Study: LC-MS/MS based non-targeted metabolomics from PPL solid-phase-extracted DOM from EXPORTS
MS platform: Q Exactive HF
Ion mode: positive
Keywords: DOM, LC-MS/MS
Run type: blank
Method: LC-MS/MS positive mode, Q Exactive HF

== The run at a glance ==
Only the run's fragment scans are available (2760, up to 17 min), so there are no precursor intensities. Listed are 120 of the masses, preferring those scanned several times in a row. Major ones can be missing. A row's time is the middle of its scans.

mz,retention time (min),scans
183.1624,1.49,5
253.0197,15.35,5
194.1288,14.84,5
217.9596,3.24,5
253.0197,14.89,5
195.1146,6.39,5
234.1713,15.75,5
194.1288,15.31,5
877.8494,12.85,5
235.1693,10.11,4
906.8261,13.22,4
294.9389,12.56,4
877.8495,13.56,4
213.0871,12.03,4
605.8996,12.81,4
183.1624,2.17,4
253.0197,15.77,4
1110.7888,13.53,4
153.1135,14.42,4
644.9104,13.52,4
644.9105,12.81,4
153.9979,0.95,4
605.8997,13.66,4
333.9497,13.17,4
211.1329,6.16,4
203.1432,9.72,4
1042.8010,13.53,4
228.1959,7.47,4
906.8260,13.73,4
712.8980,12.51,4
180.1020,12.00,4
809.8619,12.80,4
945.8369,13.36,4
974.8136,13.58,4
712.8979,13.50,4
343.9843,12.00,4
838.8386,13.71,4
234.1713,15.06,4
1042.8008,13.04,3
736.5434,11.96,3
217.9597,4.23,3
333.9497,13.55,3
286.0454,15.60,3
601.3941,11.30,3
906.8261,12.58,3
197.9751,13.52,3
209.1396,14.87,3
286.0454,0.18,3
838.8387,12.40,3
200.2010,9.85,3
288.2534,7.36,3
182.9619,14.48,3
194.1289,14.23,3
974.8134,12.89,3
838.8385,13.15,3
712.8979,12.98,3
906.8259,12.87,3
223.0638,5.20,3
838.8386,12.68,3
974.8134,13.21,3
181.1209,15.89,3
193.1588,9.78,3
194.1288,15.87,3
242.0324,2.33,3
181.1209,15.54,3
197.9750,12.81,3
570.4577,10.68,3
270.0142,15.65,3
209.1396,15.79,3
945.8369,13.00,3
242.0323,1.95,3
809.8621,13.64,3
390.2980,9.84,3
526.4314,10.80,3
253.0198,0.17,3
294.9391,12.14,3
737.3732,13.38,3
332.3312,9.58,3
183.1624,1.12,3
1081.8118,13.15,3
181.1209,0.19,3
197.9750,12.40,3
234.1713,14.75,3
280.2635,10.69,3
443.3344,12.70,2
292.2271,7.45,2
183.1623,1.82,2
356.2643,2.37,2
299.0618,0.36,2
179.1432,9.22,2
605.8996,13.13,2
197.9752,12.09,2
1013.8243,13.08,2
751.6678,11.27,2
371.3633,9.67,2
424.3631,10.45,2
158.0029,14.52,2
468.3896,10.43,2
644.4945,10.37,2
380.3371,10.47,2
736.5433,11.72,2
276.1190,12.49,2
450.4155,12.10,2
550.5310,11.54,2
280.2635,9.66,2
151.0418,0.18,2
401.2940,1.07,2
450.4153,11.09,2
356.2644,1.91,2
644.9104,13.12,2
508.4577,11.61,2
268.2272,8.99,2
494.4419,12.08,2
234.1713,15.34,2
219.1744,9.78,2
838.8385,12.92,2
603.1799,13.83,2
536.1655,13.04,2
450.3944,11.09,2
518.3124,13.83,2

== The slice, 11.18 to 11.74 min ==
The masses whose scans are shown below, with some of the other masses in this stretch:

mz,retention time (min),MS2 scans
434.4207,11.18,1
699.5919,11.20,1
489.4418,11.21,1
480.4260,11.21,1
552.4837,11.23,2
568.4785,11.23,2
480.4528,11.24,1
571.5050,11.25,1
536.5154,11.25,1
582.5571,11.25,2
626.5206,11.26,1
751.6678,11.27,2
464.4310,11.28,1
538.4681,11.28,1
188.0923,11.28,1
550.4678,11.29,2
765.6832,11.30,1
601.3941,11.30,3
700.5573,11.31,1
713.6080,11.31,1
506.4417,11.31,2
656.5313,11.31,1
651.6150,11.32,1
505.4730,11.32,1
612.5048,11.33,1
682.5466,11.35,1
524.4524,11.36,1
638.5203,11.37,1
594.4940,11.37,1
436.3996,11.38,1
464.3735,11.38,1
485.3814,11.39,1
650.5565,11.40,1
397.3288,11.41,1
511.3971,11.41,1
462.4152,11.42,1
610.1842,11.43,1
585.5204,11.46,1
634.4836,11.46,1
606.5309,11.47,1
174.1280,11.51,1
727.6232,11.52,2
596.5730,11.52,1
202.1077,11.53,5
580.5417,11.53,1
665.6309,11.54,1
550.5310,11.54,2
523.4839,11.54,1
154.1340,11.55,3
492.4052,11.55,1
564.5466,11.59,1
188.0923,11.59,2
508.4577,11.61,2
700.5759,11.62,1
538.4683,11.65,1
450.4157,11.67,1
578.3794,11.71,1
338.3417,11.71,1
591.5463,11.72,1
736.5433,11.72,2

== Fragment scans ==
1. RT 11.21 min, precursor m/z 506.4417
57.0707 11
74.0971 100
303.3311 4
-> The ion is C28H60NO6+. Class: Organooxygen compounds. A better scan would help confirm this.
Peak formulas, by exact mass: m/z 57.0707 C4H9+

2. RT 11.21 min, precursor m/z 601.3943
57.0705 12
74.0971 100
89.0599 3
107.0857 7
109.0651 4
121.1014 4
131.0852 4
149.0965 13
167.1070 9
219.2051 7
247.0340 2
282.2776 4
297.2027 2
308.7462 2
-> Fragments with one fitting formula: 149.0965 C10H13O+, 107.0857 C8H11+, 74.0971 C4H12N+, 57.0705 C4H9+. Formula: undetermined. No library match.

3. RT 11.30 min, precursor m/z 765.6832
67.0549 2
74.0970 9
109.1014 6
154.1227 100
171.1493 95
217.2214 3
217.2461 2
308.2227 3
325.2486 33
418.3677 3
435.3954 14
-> Fragments with one fitting formula: 171.1493 C9H19N2O+, 154.1227 C9H16NO+, 109.1014 C8H13+, 74.0970 C4H12N+. Formula: undetermined. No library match.

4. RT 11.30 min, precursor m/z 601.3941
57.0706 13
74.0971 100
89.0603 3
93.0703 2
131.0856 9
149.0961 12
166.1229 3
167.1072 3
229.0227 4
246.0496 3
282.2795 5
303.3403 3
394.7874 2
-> Fragments with one fitting formula: 149.0961 C10H13O+, 131.0856 C10H11+, 74.0971 C4H12N+. Formula: undetermined. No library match.

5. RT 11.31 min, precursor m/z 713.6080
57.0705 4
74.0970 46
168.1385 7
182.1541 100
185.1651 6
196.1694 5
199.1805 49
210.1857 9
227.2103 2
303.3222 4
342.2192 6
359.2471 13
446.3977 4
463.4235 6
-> Fragments with one fitting formula: 168.1385 C10H18NO+, 74.0970 C4H12N+. Formula: undetermined. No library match.

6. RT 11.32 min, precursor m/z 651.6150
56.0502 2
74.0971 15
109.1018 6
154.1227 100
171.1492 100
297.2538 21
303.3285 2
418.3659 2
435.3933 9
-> Fragments with one fitting formula: 154.1227 C9H16NO+, 109.1018 C8H13+, 74.0971 C4H12N+. Formula: undetermined. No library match.

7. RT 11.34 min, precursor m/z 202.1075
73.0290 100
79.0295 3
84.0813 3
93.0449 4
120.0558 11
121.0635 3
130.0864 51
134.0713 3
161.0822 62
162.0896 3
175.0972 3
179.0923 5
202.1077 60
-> The ion is C9H16NO4+. Class: Carboxylic acids and derivatives. A better scan would help confirm this.
Peak formulas, by exact mass: m/z 202.1077 C9H16NO4+ (precursor) | m/z 161.0822 C7H13O4+ (C2H3N lost) | m/z 130.0864 C6H12NO2+ (C3H4O2 lost) | m/z 73.0290 C3H5O2+

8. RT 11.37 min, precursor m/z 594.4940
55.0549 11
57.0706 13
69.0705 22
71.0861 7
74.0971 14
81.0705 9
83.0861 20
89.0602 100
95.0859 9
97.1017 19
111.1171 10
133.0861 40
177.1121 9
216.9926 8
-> Tentatively CCCCCCCCC=CCCCCCCCCOCCOCCOCCOCCOCCOCCOCCO or a related isomer (C32H64O8, [M+NH4]+). Class: Organooxygen compounds.
Peak formulas, by exact mass: m/z 111.1171 C8H15+ | m/z 97.1017 C7H13+ | m/z 95.0859 C7H11+ | m/z 83.0861 C6H11+ | m/z 81.0705 C6H9+ | m/z 71.0861 C5H11+ | m/z 69.0705 C5H9+ | m/z 57.0706 C4H9+ | m/z 55.0549 C4H7+

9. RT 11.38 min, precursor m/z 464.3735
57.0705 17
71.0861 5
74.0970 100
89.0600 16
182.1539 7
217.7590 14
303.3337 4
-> Tentative composition C28H50NO4+.
Peak formulas, by exact mass: m/z 182.1539 C11H20NO+ | m/z 71.0861 C5H11+ | m/z 57.0705 C4H9+

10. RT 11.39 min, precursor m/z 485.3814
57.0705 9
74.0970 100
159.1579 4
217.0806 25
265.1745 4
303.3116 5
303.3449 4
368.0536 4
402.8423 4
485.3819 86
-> The ion is C26H54NaO6+. This ion alone may not settle the call. Some main peaks are unassigned, so the spectrum may be mixed.

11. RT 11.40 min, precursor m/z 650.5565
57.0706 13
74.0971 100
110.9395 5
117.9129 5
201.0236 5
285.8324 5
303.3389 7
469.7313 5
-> Fragments with one fitting formula: 74.0971 C4H12N+. Ranked ion formulas (unconfirmed): C36H76NO8+ 0.26. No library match.

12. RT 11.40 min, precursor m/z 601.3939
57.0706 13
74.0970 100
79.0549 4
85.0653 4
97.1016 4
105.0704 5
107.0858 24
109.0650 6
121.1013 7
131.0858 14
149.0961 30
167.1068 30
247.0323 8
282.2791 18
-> Fragments with one fitting formula: 149.0961 C10H13O+, 131.0858 C10H11+, 121.1013 C9H13+, 109.0650 C7H9O+, 107.0858 C8H11+, 74.0970 C4H12N+. Formula: undetermined. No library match.

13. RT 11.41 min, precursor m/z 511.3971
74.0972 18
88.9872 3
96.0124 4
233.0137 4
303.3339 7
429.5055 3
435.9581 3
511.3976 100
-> The ion is C28H56NaO6+. This ion alone may not settle the call.

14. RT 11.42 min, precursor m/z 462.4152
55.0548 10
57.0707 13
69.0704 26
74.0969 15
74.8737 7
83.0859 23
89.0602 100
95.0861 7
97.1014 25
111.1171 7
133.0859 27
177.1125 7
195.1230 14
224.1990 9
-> Tentatively 2-[2-[2-(2-octadec-9-enoxyethoxy)ethoxy]ethoxy]ethanol, CCCCCCCCC=CCCCCCCCCOCCOCCOCCOCCO or a related isomer (C26H52O5, [M+NH4]+). Class: Organooxygen compounds.
Peak formulas, by exact mass: m/z 195.1230 C8H19O5+ | m/z 111.1171 C8H15+ | m/z 97.1014 C7H13+ | m/z 95.0861 C7H11+ | m/z 83.0859 C6H11+ | m/z 69.0704 C5H9+ | m/z 57.0707 C4H9+ | m/z 55.0548 C4H7+

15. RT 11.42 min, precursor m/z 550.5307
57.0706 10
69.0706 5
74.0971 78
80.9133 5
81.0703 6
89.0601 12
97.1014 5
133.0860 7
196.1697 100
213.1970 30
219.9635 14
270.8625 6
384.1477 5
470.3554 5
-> Fragments with one fitting formula: 133.0860 C6H13O3+, 97.1014 C7H13+, 89.0601 C4H9O2+, 81.0703 C6H9+, 74.0971 C4H12N+, 69.0706 C5H9+. Ranked ion formulas (unconfirmed): C34H68N3O2+ 0.43. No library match.

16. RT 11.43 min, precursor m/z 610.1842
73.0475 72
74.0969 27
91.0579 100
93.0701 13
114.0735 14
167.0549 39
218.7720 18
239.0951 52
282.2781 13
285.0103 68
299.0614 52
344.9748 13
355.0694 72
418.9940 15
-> Likely siloxane background ion.

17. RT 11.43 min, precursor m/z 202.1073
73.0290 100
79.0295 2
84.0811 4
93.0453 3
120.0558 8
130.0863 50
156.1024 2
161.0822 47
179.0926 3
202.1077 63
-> The ion is C9H16NO4+. Class: Carboxylic acids and derivatives. A better scan would help confirm this.
Peak formulas, by exact mass: m/z 202.1077 C9H16NO4+ (precursor) | m/z 161.0822 C7H13O4+ (C2H3N lost) | m/z 130.0863 C6H12NO2+ (C3H4O2 lost) | m/z 84.0811 C5H10N+ | m/z 73.0290 C3H5O2+

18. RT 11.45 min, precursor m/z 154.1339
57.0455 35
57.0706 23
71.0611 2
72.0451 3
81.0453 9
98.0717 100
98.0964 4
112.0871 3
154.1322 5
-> Likely formula C8H15N3 ([M+H]+, ion C8H16N3+).
Peak formulas, by exact mass: m/z 98.0717 C4H8N3+ (C4H8 lost) | m/z 81.0453 C4H5N2+ (C4H11N lost) | m/z 57.0706 C4H9+ (C4H7N3 lost) | m/z 57.0455 C2H5N2+ (C6H11N lost)

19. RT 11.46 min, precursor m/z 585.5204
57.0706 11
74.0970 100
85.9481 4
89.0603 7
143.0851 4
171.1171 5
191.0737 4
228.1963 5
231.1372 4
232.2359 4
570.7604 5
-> Fragments with one fitting formula: 171.1171 C13H15+, 89.0603 C4H9O2+, 74.0970 C4H12N+. Ranked ion formulas (unconfirmed): C34H69N2O5+ 0.47. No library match.

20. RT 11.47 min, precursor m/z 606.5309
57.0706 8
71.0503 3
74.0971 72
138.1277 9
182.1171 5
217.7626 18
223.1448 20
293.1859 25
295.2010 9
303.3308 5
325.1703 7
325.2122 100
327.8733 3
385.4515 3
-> Fragments with one fitting formula: 138.1277 C9H16N+, 74.0971 C4H12N+. Formula: undetermined. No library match.

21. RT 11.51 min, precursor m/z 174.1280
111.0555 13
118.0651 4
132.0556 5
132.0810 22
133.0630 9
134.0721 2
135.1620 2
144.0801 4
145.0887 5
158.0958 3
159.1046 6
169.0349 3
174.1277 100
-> The ion is C12H16N+. A better scan would help confirm this.
Peak formulas, by exact mass: m/z 174.1277 C12H16N+ (precursor) | m/z 159.1046 C11H13N+• | m/z 145.0887 C10H11N+• | m/z 132.0810 C9H10N+ (C3H6 lost) | m/z 118.0651 C8H8N+ (C4H8 lost)
Candidates for C12H15N [M+H]+, with the chance of each: 2,2,4-Trimethyl-1,2-dihydroquinoline, CC1=CC(C)(C)Nc2ccccc21, p=32% | something else, p=68%

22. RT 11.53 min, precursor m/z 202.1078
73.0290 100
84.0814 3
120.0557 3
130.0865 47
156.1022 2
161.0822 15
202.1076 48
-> The ion is C9H16NO4+. Class: Carboxylic acids and derivatives.
Peak formulas, by exact mass: m/z 202.1076 C9H16NO4+ (precursor) | m/z 161.0822 C7H13O4+ (C2H3N lost) | m/z 130.0865 C6H12NO2+ (C3H4O2 lost) | m/z 73.0290 C3H5O2+

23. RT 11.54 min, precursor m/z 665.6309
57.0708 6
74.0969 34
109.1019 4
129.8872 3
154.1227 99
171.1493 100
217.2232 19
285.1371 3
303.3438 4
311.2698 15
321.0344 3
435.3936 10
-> Fragments with one fitting formula: 171.1493 C9H19N2O+, 154.1227 C9H16NO+, 74.0969 C4H12N+. Ranked ion formulas (unconfirmed): C40H81N4O3+ 0.11. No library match.

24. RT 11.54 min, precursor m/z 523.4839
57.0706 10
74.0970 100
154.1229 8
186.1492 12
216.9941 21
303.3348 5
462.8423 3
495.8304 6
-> Ranked ion formulas (unconfirmed): C32H63N2O3+ 0.54. If right, neutral C32H62N2O3, [M+H]+. If C32H63N2O3+: assigned product ions: 186.1492 C10H20NO2+, 154.1229 C9H16NO+, 74.0970 C4H12N+, 57.0706 C4H9+. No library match.

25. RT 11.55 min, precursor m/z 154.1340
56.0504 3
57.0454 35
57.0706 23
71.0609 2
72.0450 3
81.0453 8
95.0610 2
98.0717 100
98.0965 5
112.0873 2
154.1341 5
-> Likely formula C8H15N3 ([M+H]+, ion C8H16N3+).
Peak formulas, by exact mass: m/z 154.1341 C8H16N3+ (precursor) | m/z 98.0965 C6H12N+ (C2H4N2 lost) | m/z 98.0717 C4H8N3+ (C4H8 lost) | m/z 81.0453 C4H5N2+ (C4H11N lost) | m/z 57.0706 C4H9+ (C4H7N3 lost) | m/z 57.0454 C2H5N2+ (C6H11N lost)

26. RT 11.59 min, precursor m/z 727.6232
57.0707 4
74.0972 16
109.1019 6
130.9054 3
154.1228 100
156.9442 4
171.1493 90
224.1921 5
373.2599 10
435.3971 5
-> Fragments with one fitting formula: 171.1493 C9H19N2O+, 154.1228 C9H16NO+, 109.1019 C8H13+. Formula: undetermined. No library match.

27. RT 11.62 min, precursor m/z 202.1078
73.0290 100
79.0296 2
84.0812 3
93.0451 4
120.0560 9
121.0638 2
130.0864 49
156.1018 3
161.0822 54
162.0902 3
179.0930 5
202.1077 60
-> The ion is C9H16NO4+. Class: Carboxylic acids and derivatives. A better scan would help confirm this.
Peak formulas, by exact mass: m/z 202.1077 C9H16NO4+ (precursor) | m/z 161.0822 C7H13O4+ (C2H3N lost) | m/z 130.0864 C6H12NO2+ (C3H4O2 lost) | m/z 73.0290 C3H5O2+

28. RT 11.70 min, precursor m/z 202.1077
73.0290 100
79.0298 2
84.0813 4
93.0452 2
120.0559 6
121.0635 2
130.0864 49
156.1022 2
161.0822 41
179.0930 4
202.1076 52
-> The ion is C9H16NO4+. Class: Carboxylic acids and derivatives. A better scan would help confirm this.
Peak formulas, by exact mass: m/z 202.1076 C9H16NO4+ (precursor) | m/z 161.0822 C7H13O4+ (C2H3N lost) | m/z 130.0864 C6H12NO2+ (C3H4O2 lost) | m/z 84.0813 C5H10N+ | m/z 73.0290 C3H5O2+

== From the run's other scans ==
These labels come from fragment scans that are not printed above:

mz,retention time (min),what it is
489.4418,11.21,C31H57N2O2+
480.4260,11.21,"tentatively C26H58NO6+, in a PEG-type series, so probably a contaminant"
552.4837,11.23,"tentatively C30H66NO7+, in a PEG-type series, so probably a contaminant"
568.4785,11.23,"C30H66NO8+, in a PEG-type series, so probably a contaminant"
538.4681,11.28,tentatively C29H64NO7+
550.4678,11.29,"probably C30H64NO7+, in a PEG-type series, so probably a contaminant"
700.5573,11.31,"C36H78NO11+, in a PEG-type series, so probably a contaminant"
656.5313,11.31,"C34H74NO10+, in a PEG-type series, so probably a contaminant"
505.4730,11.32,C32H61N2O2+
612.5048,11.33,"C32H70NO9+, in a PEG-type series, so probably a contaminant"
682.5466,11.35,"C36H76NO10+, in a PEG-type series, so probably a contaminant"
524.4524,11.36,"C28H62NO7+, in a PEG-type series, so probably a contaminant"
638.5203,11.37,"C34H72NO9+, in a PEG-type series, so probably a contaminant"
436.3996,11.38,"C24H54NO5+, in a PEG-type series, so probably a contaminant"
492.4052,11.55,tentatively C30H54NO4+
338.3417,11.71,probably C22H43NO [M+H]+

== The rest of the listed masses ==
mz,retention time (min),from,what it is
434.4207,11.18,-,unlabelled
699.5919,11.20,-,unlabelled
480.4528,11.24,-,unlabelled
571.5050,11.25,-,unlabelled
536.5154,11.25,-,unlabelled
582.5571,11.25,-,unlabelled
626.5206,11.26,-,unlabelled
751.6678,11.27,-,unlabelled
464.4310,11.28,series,"probably an ethoxylated polymer, one of a series 44.026 Da apart in neutral mass"
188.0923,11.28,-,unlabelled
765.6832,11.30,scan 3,unlabelled
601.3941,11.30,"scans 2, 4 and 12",unlabelled
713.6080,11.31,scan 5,unlabelled
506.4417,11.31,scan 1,"probably C28H60NO6+, in a PEG-type series, so probably a contaminant"
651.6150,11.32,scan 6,unlabelled
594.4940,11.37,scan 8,"tentatively CCCCCCCCC=CCCCCCCCCOCCOCCOCCOCCOCCOCCOCCO or an isomer, C32H64O8 [M+NH4]+, usually a lab contaminant"
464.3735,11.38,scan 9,tentatively C28H50NO4+
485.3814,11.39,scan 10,probably C26H54NaO6+ (the spectrum may be mixed)
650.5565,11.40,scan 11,unlabelled
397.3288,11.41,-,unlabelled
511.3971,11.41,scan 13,probably C28H56NaO6+
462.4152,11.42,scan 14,"tentatively 2-[2-[2-(2-octadec-9-enoxyethoxy)ethoxy]ethoxy]ethanol or an isomer, C26H52O5 [M+NH4]+, usually a lab contaminant"
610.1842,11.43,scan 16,probably a siloxane background ion
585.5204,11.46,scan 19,unlabelled
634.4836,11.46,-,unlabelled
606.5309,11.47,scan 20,unlabelled
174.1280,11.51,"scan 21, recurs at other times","probably C12H16N+ (perhaps background, or a peak's tail)"
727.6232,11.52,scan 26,unlabelled
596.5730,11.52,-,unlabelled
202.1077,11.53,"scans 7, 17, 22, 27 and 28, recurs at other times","probably C9H16NO4+ (perhaps background, or a peak's tail)"
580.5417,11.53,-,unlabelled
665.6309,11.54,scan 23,unlabelled
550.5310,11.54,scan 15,unlabelled
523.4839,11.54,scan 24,unlabelled
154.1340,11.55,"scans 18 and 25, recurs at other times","probably C8H15N3 [M+H]+ (perhaps background, or a peak's tail)"
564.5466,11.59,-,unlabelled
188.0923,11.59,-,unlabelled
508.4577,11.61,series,"probably an ethoxylated polymer, one of a series 44.026 Da apart in neutral mass"
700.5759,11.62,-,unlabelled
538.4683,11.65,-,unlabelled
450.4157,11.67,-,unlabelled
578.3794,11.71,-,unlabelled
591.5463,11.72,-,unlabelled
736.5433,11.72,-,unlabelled